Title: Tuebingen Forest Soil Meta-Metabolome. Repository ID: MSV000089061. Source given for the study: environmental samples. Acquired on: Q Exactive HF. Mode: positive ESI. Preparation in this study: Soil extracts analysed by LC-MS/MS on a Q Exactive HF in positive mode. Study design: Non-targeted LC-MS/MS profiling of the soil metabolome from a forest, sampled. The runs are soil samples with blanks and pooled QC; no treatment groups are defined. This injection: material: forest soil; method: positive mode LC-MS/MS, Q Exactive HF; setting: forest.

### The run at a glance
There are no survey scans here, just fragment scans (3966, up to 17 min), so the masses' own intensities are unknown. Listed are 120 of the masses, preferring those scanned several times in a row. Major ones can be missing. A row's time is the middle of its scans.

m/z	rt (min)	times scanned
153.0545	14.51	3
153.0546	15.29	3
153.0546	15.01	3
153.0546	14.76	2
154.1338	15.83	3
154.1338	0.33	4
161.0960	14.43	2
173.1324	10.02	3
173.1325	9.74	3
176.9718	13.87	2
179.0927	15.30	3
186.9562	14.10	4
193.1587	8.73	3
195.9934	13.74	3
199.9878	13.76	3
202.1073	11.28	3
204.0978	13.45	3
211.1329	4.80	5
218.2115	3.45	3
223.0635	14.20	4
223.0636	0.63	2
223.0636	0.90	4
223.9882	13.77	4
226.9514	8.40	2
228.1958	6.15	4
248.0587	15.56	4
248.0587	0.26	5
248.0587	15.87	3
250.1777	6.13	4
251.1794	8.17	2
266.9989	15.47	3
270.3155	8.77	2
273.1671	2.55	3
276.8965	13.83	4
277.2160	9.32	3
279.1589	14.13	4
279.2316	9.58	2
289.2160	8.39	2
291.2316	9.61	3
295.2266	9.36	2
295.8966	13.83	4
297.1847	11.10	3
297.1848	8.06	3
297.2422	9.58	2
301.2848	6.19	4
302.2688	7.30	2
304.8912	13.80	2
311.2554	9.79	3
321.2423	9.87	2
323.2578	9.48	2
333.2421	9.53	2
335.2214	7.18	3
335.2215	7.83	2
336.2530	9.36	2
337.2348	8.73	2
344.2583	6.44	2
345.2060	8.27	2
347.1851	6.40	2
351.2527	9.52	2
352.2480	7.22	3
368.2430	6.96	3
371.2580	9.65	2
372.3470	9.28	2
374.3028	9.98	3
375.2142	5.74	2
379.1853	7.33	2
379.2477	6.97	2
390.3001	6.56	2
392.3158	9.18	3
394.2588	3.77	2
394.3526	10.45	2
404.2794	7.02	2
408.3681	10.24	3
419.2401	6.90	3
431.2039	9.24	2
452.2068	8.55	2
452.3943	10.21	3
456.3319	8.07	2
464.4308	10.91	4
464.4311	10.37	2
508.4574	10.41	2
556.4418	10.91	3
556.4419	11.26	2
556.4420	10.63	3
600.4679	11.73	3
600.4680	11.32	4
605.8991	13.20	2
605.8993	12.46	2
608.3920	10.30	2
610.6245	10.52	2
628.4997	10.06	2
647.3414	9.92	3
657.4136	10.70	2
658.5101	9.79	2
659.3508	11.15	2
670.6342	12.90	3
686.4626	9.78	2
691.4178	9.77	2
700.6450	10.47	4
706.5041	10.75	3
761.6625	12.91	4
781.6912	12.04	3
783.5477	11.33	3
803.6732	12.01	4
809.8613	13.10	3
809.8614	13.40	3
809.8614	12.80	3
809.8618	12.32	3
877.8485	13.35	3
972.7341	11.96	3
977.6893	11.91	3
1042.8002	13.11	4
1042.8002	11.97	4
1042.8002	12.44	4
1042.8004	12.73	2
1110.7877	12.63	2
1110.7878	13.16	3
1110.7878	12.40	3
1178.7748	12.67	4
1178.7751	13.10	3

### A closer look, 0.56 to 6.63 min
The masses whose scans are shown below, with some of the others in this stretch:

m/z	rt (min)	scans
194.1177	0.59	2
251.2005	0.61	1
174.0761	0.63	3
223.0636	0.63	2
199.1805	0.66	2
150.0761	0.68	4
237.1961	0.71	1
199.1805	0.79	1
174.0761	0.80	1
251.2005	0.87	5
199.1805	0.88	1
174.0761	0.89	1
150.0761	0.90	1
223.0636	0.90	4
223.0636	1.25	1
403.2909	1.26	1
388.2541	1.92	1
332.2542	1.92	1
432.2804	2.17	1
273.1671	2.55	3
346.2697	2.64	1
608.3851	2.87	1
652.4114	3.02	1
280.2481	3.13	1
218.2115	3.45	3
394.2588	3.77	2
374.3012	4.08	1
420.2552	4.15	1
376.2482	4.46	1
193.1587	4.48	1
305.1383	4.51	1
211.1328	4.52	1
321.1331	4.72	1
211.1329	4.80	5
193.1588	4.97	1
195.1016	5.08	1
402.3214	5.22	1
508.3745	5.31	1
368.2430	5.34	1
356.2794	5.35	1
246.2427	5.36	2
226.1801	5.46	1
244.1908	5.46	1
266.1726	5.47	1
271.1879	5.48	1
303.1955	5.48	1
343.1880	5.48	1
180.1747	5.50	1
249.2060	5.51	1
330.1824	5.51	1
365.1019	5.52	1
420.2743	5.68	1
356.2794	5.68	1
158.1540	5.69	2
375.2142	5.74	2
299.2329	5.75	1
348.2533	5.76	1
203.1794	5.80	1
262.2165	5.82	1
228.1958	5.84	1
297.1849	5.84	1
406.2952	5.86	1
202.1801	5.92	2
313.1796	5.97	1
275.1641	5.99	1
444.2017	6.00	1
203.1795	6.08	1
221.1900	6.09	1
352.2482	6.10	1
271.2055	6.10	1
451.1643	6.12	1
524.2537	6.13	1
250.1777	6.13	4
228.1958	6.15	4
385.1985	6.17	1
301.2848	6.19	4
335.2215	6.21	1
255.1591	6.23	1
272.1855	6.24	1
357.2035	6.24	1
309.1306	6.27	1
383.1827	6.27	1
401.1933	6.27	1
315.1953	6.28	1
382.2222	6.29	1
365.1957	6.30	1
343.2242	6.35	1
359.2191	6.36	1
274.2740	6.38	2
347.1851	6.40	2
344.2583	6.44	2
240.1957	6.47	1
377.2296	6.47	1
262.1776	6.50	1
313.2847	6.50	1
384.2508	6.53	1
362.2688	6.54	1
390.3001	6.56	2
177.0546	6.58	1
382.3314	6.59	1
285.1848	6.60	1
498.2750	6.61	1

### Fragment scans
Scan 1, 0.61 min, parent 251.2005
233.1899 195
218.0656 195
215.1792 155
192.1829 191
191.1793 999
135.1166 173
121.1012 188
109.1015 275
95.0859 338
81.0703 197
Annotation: Ion C16H27O2+, likely [M+H]+ of C16H26O2; structure open. Confidence 0.96.
Assigned peaks: 81.0703 = C6H9+ | 95.0859 = C7H11+ | 109.1015 = C8H13+ | 121.1012 = C9H13+ | 135.1166 = C10H15+ | 191.1793 = C14H23+ (C2H4O2 lost) | 215.1792 = C16H23+ (2 H2O lost) | 233.1899 = C16H25O+ (H2O lost)
Ranked candidates for C16H26O2 [M+H]+: 38% Sclareolide, CC1(C)CCCC2(C)C1CCC1(C)OC(=O)CC12 | 4% CC1CCC2C(C)(C)CCCC23CC(=O)OC13C | 4% CC1CC2C(C)(C)CCCC2(C)C2CC(=O)OC12 | 3% CC1CCCC2(C)C1CCC(C)C21CCC(=O)O1 | 51% something else

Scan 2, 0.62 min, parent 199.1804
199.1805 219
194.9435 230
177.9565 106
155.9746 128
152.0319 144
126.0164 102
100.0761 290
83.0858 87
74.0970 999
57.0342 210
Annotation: Ion C11H23N2O+, likely [M+H]+ of C11H22N2O; structure open. Confidence 0.91.
Assigned peaks: 57.0342 = C3H5O+ | 74.0970 = C4H12N+ | 83.0858 = C6H11+ | 100.0761 = C5H10NO+ (C6H13N lost) | 199.1805 = C11H23N2O+ (precursor)
Ranked candidates for C11H22N2O [M+H]+: 45% 3-cyclohexyl-1,1-diethylurea, CCN(CC)C(=O)NC1CCCCC1 | 55% something else

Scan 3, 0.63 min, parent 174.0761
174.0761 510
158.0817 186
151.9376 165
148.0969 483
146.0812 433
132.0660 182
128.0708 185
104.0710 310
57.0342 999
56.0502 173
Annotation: Ion formula C7H12NO4+; adduct and structure open. Confidence 0.98.
Assigned peaks: 56.0502 = C3H6N+ | 57.0342 = C3H5O+ | 104.0710 = C4H10NO2+ (C3H2O2 lost) | 128.0708 = C6H10NO2+ (CH2O2 lost) | 132.0660 = C5H10NO3+ (C2H2O lost) | 146.0812 = C6H12NO3+ (CO lost) | 174.0761 = C7H12NO4+ (precursor)

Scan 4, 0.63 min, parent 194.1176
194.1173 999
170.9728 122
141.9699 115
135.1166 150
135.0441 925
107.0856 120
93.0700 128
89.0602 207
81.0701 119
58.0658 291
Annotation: Ion formula C11H16NO2+; adduct and structure open. Confidence 0.96.
Assigned peaks: 58.0658 = C3H8N+ | 81.0701 = C6H9+ | 93.0700 = C7H9+ | 107.0856 = C8H11+ (C3H5NO2 lost) | 135.0441 = C8H7O2+ (C3H9N lost) | 135.1166 = C10H15+ (CHNO2 lost) | 194.1173 = C11H16NO2+ (precursor)

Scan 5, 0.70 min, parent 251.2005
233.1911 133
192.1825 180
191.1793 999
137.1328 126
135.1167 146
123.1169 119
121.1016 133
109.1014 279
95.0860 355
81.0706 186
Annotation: Ion C16H27O2+, likely [M+H]+ of C16H26O2; structure open. Confidence 0.97.
Assigned peaks: 81.0706 = C6H9+ | 95.0860 = C7H11+ | 109.1014 = C8H13+ | 121.1016 = C9H13+ | 123.1169 = C9H15+ | 135.1167 = C10H15+ | 137.1328 = C10H17+ | 191.1793 = C14H23+ (C2H4O2 lost) | 233.1911 = C16H25O+ (H2O lost)
Ranked candidates for C16H26O2 [M+H]+: 38% Sclareolide, CC1(C)CCCC2(C)C1CCC1(C)OC(=O)CC12 | 4% CC1CCC2C(C)(C)CCCC23CC(=O)OC13C | 4% CC1CC2C(C)(C)CCCC2(C)C2CC(=O)OC12 | 3% CC1CCCC2(C)C1CCC(C)C21CCC(=O)O1 | 51% something else

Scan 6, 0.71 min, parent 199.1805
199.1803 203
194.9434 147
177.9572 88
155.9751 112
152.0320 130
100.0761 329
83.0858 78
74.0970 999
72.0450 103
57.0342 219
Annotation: Ion C11H23N2O+, likely [M+H]+ of C11H22N2O; structure open. Confidence 0.93.
Assigned peaks: 57.0342 = C3H5O+ | 72.0450 = C3H6NO+ | 74.0970 = C4H12N+ | 83.0858 = C6H11+ | 100.0761 = C5H10NO+ (C6H13N lost) | 199.1803 = C11H23N2O+ (precursor)
Ranked candidates for C11H22N2O [M+H]+: 45% 3-cyclohexyl-1,1-diethylurea, CCN(CC)C(=O)NC1CCCCC1 | 55% something else

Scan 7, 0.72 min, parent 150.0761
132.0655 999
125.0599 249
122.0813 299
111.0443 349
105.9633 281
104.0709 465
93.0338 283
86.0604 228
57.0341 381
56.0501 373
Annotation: Ion C5H12NO4+, likely [M+H]+ of C5H11NO4; structure open. Confidence 0.92.
Assigned peaks: 56.0501 = C3H6N+ (C2H6O4 lost) | 57.0341 = C3H5O+ (C2H7NO3 lost) | 86.0604 = C4H8NO+ (CH2O2 + H2O lost) | 104.0709 = C4H10NO2+ (CH2O2 lost) | 122.0813 = C4H12NO3+ (CO lost) | 132.0655 = C5H10NO3+ (H2O lost)

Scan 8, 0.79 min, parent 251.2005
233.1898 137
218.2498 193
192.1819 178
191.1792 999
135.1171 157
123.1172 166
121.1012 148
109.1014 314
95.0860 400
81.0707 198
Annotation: Ion C16H27O2+, likely [M+H]+ of C16H26O2; structure open. Confidence 0.97.
Assigned peaks: 81.0707 = C6H9+ | 95.0860 = C7H11+ | 109.1014 = C8H13+ | 121.1012 = C9H13+ | 123.1172 = C9H15+ | 135.1171 = C10H15+ | 191.1792 = C14H23+ (C2H4O2 lost) | 233.1898 = C16H25O+ (H2O lost)
Ranked candidates for C16H26O2 [M+H]+: 38% Sclareolide, CC1(C)CCCC2(C)C1CCC1(C)OC(=O)CC12 | 4% CC1CCC2C(C)(C)CCCC23CC(=O)OC13C | 4% CC1CC2C(C)(C)CCCC2(C)C2CC(=O)OC12 | 3% CC1CCCC2(C)C1CCC(C)C21CCC(=O)O1 | 51% something else

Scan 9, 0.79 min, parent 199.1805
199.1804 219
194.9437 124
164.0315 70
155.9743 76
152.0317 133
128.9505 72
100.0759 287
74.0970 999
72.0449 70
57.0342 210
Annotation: Ion C11H23N2O+, likely [M+H]+ of C11H22N2O; structure open. Confidence 0.93.
Assigned peaks: 57.0342 = C3H5O+ | 72.0449 = C3H6NO+ | 74.0970 = C4H12N+ | 100.0759 = C5H10NO+ (C6H13N lost) | 199.1804 = C11H23N2O+ (precursor)
Ranked candidates for C11H22N2O [M+H]+: 45% 3-cyclohexyl-1,1-diethylurea, CCN(CC)C(=O)NC1CCCCC1 | 55% something else

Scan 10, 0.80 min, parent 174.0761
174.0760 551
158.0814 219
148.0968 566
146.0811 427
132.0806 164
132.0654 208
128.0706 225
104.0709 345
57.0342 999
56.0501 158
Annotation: Ion formula C7H12NO4+; adduct and structure open. Confidence 0.98.
Assigned peaks: 56.0501 = C3H6N+ | 57.0342 = C3H5O+ | 104.0709 = C4H10NO2+ (C3H2O2 lost) | 128.0706 = C6H10NO2+ (CH2O2 lost) | 132.0654 = C5H10NO3+ (C2H2O lost) | 146.0811 = C6H12NO3+ (CO lost) | 174.0760 = C7H12NO4+ (precursor)

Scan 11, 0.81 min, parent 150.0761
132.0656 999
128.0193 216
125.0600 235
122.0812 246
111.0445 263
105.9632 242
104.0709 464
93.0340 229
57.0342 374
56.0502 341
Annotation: Ion C5H12NO4+, likely [M+H]+ of C5H11NO4; structure open. Confidence 0.93.
Assigned peaks: 56.0502 = C3H6N+ (C2H6O4 lost) | 57.0342 = C3H5O+ (C2H7NO3 lost) | 104.0709 = C4H10NO2+ (CH2O2 lost) | 122.0812 = C4H12NO3+ (CO lost) | 132.0656 = C5H10NO3+ (H2O lost)

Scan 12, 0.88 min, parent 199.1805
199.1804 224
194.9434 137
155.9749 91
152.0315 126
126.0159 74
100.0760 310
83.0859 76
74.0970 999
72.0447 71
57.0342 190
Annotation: Ion C11H23N2O+, likely [M+H]+ of C11H22N2O; structure open. Confidence 0.93.
Assigned peaks: 57.0342 = C3H5O+ | 72.0447 = C3H6NO+ | 74.0970 = C4H12N+ | 83.0859 = C6H11+ | 100.0760 = C5H10NO+ (C6H13N lost) | 199.1804 = C11H23N2O+ (precursor)
Ranked candidates for C11H22N2O [M+H]+: 45% 3-cyclohexyl-1,1-diethylurea, CCN(CC)C(=O)NC1CCCCC1 | 55% something else

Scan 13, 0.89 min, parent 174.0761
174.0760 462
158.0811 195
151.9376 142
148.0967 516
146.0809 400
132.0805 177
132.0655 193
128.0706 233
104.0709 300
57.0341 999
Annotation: Ion formula C7H12NO4+; adduct and structure open. Confidence 0.98.
Assigned peaks: 57.0341 = C3H5O+ | 104.0709 = C4H10NO2+ (C3H2O2 lost) | 128.0706 = C6H10NO2+ (CH2O2 lost) | 132.0655 = C5H10NO3+ (C2H2O lost) | 146.0809 = C6H12NO3+ (CO lost) | 174.0760 = C7H12NO4+ (precursor)

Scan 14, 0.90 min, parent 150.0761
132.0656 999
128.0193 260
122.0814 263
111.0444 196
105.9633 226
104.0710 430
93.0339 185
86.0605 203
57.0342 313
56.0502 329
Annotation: Ion C5H12NO4+, likely [M+H]+ of C5H11NO4; structure open. Confidence 0.94.
Assigned peaks: 56.0502 = C3H6N+ (C2H6O4 lost) | 57.0342 = C3H5O+ (C2H7NO3 lost) | 86.0605 = C4H8NO+ (CH2O2 + H2O lost) | 104.0710 = C4H10NO2+ (CH2O2 lost) | 122.0814 = C4H12NO3+ (CO lost) | 132.0656 = C5H10NO3+ (H2O lost)

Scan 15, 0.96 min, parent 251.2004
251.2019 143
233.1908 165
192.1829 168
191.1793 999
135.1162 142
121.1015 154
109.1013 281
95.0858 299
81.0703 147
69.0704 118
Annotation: Ion C16H27O2+, likely [M+H]+ of C16H26O2; structure open. Confidence 0.97.
Assigned peaks: 69.0704 = C5H9+ | 81.0703 = C6H9+ | 95.0858 = C7H11+ | 109.1013 = C8H13+ | 121.1015 = C9H13+ | 135.1162 = C10H15+ | 191.1793 = C14H23+ (C2H4O2 lost) | 233.1908 = C16H25O+ (H2O lost) | 251.2019 = C16H27O2+ (precursor)
Ranked candidates for C16H26O2 [M+H]+: 38% Sclareolide, CC1(C)CCCC2(C)C1CCC1(C)OC(=O)CC12 | 4% CC1CCC2C(C)(C)CCCC23CC(=O)OC13C | 4% CC1CC2C(C)(C)CCCC2(C)C2CC(=O)OC12 | 3% CC1CCCC2(C)C1CCC(C)C21CCC(=O)O1 | 51% something else

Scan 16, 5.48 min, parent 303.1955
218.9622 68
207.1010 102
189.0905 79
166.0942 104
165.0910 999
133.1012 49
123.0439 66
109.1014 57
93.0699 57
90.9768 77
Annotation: Ion C19H27O3+, likely [M+H]+ of C19H26O3; structure open. Confidence 0.90.
Assigned peaks: 93.0699 = C7H9+ | 109.1014 = C8H13+ | 123.0439 = C7H7O2+ | 133.1012 = C10H13+ | 165.0910 = C10H13O2+ | 189.0905 = C12H13O2+ | 207.1010 = C12H15O3+ (C7H12 lost)

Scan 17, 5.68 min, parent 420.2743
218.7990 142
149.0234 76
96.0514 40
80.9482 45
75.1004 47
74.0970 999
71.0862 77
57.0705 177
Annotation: Ion formula C24H38NO5+; adduct and structure open. This ion alone may not settle the call. Confidence 0.93.
Assigned peaks: 57.0705 = C4H9+ | 71.0862 = C5H11+ | 149.0234 = C8H5O3+

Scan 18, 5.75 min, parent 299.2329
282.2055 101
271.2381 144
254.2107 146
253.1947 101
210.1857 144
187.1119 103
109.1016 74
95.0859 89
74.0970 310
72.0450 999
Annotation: Best ion formula, uncertain: C16H31N2O3+. Confidence 0.77.
Assigned peaks: 72.0450 = C3H6NO+ | 74.0970 = C4H12N+ | 95.0859 = C7H11+ | 109.1016 = C8H13+ | 210.1857 = C13H24NO+ (C3H7NO2 lost) | 271.2381 = C15H31N2O2+ (CO lost)

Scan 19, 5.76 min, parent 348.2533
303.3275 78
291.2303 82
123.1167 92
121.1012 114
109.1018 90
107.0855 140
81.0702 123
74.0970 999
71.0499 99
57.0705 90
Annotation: Ion formula C21H34NO3+; adduct and structure open. Confidence 0.98.
Assigned peaks: 57.0705 = C4H9+ | 71.0499 = C4H7O+ | 74.0970 = C4H12N+ | 81.0702 = C6H9+ | 107.0855 = C8H11+ | 109.1018 = C8H13+ | 121.1012 = C9H13+ | 123.1167 = C9H15+

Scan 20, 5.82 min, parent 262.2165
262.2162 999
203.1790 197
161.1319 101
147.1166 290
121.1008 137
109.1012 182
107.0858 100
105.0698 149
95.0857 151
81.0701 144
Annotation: Ion formula C17H28NO+; adduct and structure open. Confidence 0.99.
Assigned peaks: 81.0701 = C6H9+ | 95.0857 = C7H11+ | 105.0698 = C8H9+ | 107.0858 = C8H11+ | 109.1012 = C8H13+ | 121.1008 = C9H13+ | 147.1166 = C11H15+ | 161.1319 = C12H17+ | 203.1790 = C15H23+ (C2H5NO lost) | 262.2162 = C17H28NO+ (precursor)

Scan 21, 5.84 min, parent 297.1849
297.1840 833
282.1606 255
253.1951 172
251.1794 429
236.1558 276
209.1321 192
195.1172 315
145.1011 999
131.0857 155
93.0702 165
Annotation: Ion formula C20H25O2+; adduct and structure open. Confidence 1.00. Class: Prenol lipids.
Assigned peaks: 93.0702 = C7H9+ | 131.0857 = C10H11+ | 145.1011 = C11H13+ | 195.1172 = C15H15+ | 209.1321 = C16H17+ (C4H8O2 lost) | 236.1558 = C18H20+• | 251.1794 = C19H23+ (CH2O2 lost) | 253.1951 = C19H25+ (CO2 lost) | 297.1840 = C20H25O2+ (precursor)

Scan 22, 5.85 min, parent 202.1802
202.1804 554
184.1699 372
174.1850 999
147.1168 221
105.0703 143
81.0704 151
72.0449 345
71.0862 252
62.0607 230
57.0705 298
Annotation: Ion C11H24NO2+, likely [M+H]+ of C11H23NO2; structure open. Confidence 0.92. Class: Carboxylic acids and derivatives.
Assigned peaks: 57.0705 = C4H9+ | 62.0607 = C2H8NO+ | 71.0862 = C5H11+ | 72.0449 = C3H6NO+ | 81.0704 = C6H9+ | 105.0703 = C8H9+ | 174.1850 = C10H24NO+ (CO lost) | 184.1699 = C11H22NO+ (H2O lost) | 202.1804 = C11H24NO2+ (precursor)
Ranked candidates for C11H23NO2 [M+H]+: 19% CCCCCCCCN(C=O)CCO (in silico) | 81% something else

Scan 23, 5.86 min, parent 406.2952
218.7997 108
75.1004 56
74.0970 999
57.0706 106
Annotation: Best ion formula, uncertain: C24H40NO4+. Confidence 0.61.
Assigned peaks: 57.0706 = C4H9+ | 74.0970 = C4H12N+

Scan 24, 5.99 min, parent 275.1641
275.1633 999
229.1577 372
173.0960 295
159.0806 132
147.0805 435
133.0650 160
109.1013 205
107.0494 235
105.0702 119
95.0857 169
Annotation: Ion C17H23O3+, likely [M+H]+ of C17H22O3; structure open. Confidence 0.94.
Assigned peaks: 95.0857 = C7H11+ | 105.0702 = C8H9+ | 107.0494 = C7H7O+ | 109.1013 = C8H13+ | 133.0650 = C9H9O+ | 147.0805 = C10H11O+ | 159.0806 = C11H11O+ | 173.0960 = C12H13O+ | 275.1633 = C17H23O3+ (precursor)
Ranked candidates for C17H22O3 [M+H]+: 53% Podocarpic acid, CC1(C(=O)O)CCCC2(C)c3cc(O)ccc3CCC12 | 9% 13-Hydroxy-8,11,13-podocarpatrien-18-oic acid, CC1(C(=O)O)CCCC2(C)c3ccc(O)cc3CCC12 | 7% CC12CCC(=O)C=C1CCC1C2=CCCC1(C)C(=O)O | 31% something else

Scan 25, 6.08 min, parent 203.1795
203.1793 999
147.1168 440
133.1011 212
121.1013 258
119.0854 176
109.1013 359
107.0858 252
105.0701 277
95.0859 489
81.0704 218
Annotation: Ion formula C15H23+; adduct and structure open. Confidence 1.00.
Assigned peaks: 81.0704 = C6H9+ | 95.0859 = C7H11+ | 105.0701 = C8H9+ (C7H14 lost) | 107.0858 = C8H11+ (C7H12 lost) | 109.1013 = C8H13+ (C7H10 lost) | 119.0854 = C9H11+ (C6H12 lost) | 121.1013 = C9H13+ (C6H10 lost) | 133.1011 = C10H13+ (C5H10 lost) | 147.1168 = C11H15+ (C4H8 lost) | 203.1793 = C15H23+ (precursor)

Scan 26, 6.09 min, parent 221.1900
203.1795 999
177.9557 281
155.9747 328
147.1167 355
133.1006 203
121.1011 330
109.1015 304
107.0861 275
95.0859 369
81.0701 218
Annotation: Ion formula C15H25O+; adduct and structure open. Confidence 1.00.
Assigned peaks: 81.0701 = C6H9+ | 95.0859 = C7H11+ | 107.0861 = C8H11+ | 109.1015 = C8H13+ | 121.1011 = C9H13+ | 133.1006 = C10H13+ (C5H12O lost) | 147.1167 = C11H15+ (C4H10O lost) | 203.1795 = C15H23+ (H2O lost)
Ranked candidates for C15H24O [M+H]+: 17% b-Caryophyllene oxide, C=C1CCC2OC2(C)CCC2C1CC2(C)C | 83% something else

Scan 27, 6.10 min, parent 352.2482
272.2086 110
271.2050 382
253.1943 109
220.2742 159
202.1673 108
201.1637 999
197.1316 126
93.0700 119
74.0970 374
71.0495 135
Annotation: Ion formula C20H34NO4+; adduct and structure open. Confidence 1.00.
Assigned peaks: 71.0495 = C4H7O+ | 93.0700 = C7H9+ | 201.1637 = C15H21+

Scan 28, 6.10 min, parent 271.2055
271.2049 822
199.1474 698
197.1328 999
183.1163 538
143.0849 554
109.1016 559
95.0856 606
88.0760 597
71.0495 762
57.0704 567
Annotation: Ion formula C19H27O+; adduct and structure open. Confidence 1.00.
Assigned peaks: 57.0704 = C4H9+ | 71.0495 = C4H7O+ | 95.0856 = C7H11+ | 109.1016 = C8H13+ | 143.0849 = C11H11+ | 183.1163 = C14H15+ (C5H12O lost) | 197.1328 = C15H17+ (C4H10O lost) | 271.2049 = C19H27O+ (precursor)

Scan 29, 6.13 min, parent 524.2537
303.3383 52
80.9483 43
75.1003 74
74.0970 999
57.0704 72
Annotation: Ranked ion formulas (unconfirmed): C32H34N3O4+ 0.12. Low-mass fragments fit 74.0970 C4H12N+, 57.0704 C4H9+.

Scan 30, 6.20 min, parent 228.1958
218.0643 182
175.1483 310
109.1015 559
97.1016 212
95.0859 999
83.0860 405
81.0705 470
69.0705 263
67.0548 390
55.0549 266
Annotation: Ion formula C13H26NO2+; adduct and structure open. Confidence 1.00.
Assigned peaks: 55.0549 = C4H7+ | 67.0548 = C5H7+ | 69.0705 = C5H9+ | 81.0705 = C6H9+ | 83.0860 = C6H11+ | 95.0859 = C7H11+ | 97.1016 = C7H13+ | 109.1015 = C8H13+ | 175.1483 = C13H19+ (2 H2O + NH3 lost)

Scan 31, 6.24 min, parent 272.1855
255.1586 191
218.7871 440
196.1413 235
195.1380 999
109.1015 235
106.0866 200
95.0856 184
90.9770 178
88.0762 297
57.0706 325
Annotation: Ion formula C14H26NO4+; adduct and structure open. Confidence 0.99.
Assigned peaks: 57.0706 = C4H9+ | 95.0856 = C7H11+ | 109.1015 = C8H13+ | 195.1380 = C12H19O2+ (C2H7NO2 lost) | 255.1586 = C14H23O4+ (NH3 lost)

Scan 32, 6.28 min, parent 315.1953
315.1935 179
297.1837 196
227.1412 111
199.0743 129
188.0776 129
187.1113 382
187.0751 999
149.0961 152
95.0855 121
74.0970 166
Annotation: Ion formula C20H27O3+; adduct and structure open. Confidence 0.99.
Assigned peaks: 95.0855 = C7H11+ | 149.0961 = C10H13O+ | 187.0751 = C12H11O2+ | 187.1113 = C13H15O+ | 315.1935 = C20H27O3+ (precursor)

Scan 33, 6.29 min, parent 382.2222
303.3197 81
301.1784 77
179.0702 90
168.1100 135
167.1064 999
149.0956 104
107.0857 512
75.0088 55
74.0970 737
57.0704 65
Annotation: Ion formula C20H32NO6+; adduct and structure open. Confidence 1.00.
Assigned peaks: 57.0704 = C4H9+ | 107.0857 = C8H11+ | 149.0956 = C10H13O+ | 167.1064 = C10H15O2+ | 179.0702 = C10H11O3+

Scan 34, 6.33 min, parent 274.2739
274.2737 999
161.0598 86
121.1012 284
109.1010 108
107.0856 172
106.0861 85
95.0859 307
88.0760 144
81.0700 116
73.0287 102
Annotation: Ion formula C16H36NO2+; adduct and structure open. Confidence 1.00.
Assigned peaks: 73.0287 = C3H5O2+ | 81.0700 = C6H9+ | 95.0859 = C7H11+ | 107.0856 = C8H11+ | 109.1010 = C8H13+ | 121.1012 = C9H13+ | 274.2737 = C16H36NO2+ (precursor)

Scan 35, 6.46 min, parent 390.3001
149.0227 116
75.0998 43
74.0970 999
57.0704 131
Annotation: Ion formula C24H40NO3+; adduct and structure open. Confidence 0.99.
Assigned peaks: 57.0704 = C4H9+ | 74.0970 = C4H12N+ | 149.0227 = C8H5O3+

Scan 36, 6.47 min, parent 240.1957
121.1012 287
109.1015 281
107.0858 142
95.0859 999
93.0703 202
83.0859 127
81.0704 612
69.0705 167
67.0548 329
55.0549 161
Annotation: Ion formula C14H26NO2+; adduct and structure open. Confidence 0.99.
Assigned peaks: 55.0549 = C4H7+ | 67.0548 = C5H7+ | 69.0705 = C5H9+ | 81.0704 = C6H9+ | 83.0859 = C6H11+ | 93.0703 = C7H9+ | 95.0859 = C7H11+ | 107.0858 = C8H11+ | 109.1015 = C8H13+ | 121.1012 = C9H13+

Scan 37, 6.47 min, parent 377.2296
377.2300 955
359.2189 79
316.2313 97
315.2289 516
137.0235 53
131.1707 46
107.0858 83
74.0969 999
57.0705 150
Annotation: Best ion formula, uncertain: C20H34NaO5+.

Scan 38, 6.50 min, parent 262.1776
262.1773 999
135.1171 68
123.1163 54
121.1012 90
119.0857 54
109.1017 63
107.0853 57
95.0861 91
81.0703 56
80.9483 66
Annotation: Ion formula C14H25NNaO2+; adduct and structure open. This ion alone may not settle the call. Confidence 0.97.
Assigned peaks: 81.0703 = C6H9+ | 95.0861 = C7H11+ | 107.0853 = C8H11+ | 109.1017 = C8H13+ | 119.0857 = C9H11+ | 121.1012 = C9H13+ | 123.1163 = C9H15+ | 135.1171 = C10H15+ | 262.1773 = C14H25NNaO2+ (precursor)

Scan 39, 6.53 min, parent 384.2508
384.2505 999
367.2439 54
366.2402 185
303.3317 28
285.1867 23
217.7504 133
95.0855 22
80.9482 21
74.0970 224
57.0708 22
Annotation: Ion formula C22H35NNaO3+; adduct and structure open. This ion alone may not settle the call. Confidence 0.98.
Assigned peaks: 57.0708 = C4H9+ | 74.0970 = C4H12N+ | 95.0855 = C7H11+ | 366.2402 = C22H33NNaO2+ (H2O lost) | 384.2505 = C22H35NNaO3+ (precursor)

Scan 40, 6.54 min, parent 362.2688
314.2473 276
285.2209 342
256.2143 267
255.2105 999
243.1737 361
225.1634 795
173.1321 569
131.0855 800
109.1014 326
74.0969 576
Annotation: Ion formula C22H36NO3+; adduct and structure open. Confidence 1.00.
Assigned peaks: 109.1014 = C8H13+ | 131.0855 = C10H11+ | 173.1321 = C13H17+ | 255.2105 = C19H27+ | 285.2209 = C20H29O+ (C2H7NO2 lost)

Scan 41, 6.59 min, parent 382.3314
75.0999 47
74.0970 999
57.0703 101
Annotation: Ion formula C23H44NO3+; adduct and structure open. Confidence 0.98.
Assigned peaks: 57.0703 = C4H9+ | 74.0970 = C4H12N+

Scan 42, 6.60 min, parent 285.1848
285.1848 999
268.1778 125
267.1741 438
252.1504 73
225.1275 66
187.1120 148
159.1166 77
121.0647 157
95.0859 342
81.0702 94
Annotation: Ion formula C19H25O2+; adduct and structure open. Confidence 1.00.
Assigned peaks: 81.0702 = C6H9+ | 95.0859 = C7H11+ | 121.0647 = C8H9O+ | 159.1166 = C12H15+ | 187.1120 = C13H15O+ (C6H10O lost) | 225.1275 = C16H17O+ (C3H8O lost) | 252.1504 = C18H20O+• | 267.1741 = C19H23O+ (H2O lost) | 285.1848 = C19H25O2+ (precursor)

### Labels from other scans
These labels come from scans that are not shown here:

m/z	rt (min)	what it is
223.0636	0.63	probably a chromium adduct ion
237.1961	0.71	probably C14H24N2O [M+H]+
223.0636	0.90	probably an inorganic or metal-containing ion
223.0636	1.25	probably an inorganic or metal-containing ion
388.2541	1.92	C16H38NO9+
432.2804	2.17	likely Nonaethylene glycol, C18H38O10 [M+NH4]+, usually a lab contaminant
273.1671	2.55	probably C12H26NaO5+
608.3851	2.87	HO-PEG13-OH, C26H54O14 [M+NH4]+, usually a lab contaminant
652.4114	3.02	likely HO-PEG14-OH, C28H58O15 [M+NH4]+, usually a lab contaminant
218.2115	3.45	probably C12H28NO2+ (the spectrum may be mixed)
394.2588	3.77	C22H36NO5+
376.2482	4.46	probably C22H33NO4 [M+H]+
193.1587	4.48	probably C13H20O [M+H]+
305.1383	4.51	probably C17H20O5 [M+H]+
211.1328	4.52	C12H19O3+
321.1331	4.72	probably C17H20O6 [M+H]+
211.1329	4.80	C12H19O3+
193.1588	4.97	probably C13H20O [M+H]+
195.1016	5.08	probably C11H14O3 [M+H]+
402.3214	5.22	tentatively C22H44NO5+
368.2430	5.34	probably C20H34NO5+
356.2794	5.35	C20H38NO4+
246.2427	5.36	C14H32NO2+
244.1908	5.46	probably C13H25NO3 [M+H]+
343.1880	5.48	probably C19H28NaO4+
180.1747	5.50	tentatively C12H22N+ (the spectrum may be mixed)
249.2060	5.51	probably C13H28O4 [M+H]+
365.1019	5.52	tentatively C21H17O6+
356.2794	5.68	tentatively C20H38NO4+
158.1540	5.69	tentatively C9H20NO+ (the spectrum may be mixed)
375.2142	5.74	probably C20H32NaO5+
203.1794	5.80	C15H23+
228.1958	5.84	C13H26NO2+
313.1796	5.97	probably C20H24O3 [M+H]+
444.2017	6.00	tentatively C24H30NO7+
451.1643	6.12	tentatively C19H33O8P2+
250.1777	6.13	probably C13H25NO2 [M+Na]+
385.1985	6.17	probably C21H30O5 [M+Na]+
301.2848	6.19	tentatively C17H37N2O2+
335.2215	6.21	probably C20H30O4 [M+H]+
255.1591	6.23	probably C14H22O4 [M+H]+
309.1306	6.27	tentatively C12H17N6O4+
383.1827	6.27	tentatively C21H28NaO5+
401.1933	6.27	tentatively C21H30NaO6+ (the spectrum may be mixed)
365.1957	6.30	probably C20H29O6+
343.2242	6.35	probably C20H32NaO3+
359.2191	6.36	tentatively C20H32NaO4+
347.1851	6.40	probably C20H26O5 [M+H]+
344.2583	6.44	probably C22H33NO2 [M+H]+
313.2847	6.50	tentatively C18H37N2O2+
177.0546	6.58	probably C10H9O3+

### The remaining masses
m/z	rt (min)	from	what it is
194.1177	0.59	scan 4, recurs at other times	C11H16NO2+ (perhaps background, or a peak's tail)
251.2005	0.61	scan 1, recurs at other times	probably C16H26O2 [M+H]+ (perhaps background, or a peak's tail)
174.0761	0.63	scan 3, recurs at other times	C7H12NO4+ (perhaps background, or a peak's tail)
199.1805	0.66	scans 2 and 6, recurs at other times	probably C11H22N2O [M+H]+ (perhaps background, or a peak's tail)
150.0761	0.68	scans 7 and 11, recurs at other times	probably C5H11NO4 [M+H]+ (perhaps background, or a peak's tail)
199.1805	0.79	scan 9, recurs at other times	probably C11H22N2O [M+H]+ (perhaps background, or a peak's tail)
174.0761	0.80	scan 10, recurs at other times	C7H12NO4+ (perhaps background, or a peak's tail)
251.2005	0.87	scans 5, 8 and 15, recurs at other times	probably C16H26O2 [M+H]+ (perhaps background, or a peak's tail)
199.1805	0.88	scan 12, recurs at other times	probably C11H22N2O [M+H]+ (perhaps background, or a peak's tail)
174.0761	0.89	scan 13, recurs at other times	C7H12NO4+ (perhaps background, or a peak's tail)
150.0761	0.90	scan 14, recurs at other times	probably C5H11NO4 [M+H]+ (perhaps background, or a peak's tail)
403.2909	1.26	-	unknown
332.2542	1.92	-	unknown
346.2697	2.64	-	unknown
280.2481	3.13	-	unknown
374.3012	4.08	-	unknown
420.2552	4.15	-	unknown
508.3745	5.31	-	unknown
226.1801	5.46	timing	probably [M+H-H2O]+ of the molecule that gives 244.1908 (C13H25NO3)
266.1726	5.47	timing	probably [M+Na]+ of the molecule that gives 244.1908 (C13H25NO3)
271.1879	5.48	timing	probably [M+Na]+ of the molecule that gives 249.2060 (C13H28O4)
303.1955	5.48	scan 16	probably C19H26O3 [M+H]+
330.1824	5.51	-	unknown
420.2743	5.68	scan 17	probably C24H38NO5+
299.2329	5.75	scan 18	tentatively C16H31N2O3+
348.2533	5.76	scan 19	C21H34NO3+
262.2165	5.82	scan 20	C17H28NO+
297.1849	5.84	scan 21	C20H25O2+
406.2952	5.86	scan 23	tentatively C24H40NO4+
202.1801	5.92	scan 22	probably C11H23NO2 [M+H]+
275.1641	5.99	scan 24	probably C17H22O3 [M+H]+
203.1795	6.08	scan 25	C15H23+
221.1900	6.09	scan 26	C15H25O+
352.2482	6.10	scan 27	C20H34NO4+
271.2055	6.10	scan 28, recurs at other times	C19H27O+ (perhaps background, or a peak's tail)
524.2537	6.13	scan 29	unknown
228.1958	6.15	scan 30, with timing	probably [M+H]+ of the molecule that gives 250.1777 (C13H25NO2)
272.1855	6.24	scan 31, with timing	probably [M+NH4]+ of the molecule that gives 255.1591 (C14H22O4)
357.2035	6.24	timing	probably [M+Na]+ of the molecule that gives 335.2215 (C20H30O4)
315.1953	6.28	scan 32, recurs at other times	C20H27O3+ (perhaps background, or a peak's tail)
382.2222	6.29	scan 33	C20H32NO6+
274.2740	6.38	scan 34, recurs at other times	C16H36NO2+ (perhaps background, or a peak's tail)
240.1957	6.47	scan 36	C14H26NO2+
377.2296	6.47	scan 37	tentatively C20H34NaO5+
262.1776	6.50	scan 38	probably C14H25NNaO2+
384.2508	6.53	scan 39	probably C22H35NNaO3+
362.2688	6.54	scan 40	C22H36NO3+
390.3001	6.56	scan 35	C24H40NO3+
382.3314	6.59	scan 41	C23H44NO3+
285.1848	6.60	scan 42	C19H25O2+
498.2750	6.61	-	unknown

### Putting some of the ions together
- At 5.46 min, 3 masses probably come from one molecule, C13H25NO3: 244.1908 [M+H]+, 266.1726 [M+Na]+ and 226.1801 [M+H-H2O]+.
- At 5.51 min, 2 masses probably come from one molecule, C13H28O4: 249.2060 [M+H]+ and 271.1879 [M+Na]+.
- At 6.13 min, 2 masses probably come from one molecule, C13H25NO2: 250.1777 [M+Na]+ and 228.1958 [M+H]+.
- At 6.21 min, 2 masses probably come from one molecule, C20H30O4: 335.2215 [M+H]+ and 357.2035 [M+Na]+.
- At 6.23 min, 2 masses probably come from one molecule, C14H22O4: 255.1591 [M+H]+ and 272.1855 [M+NH4]+.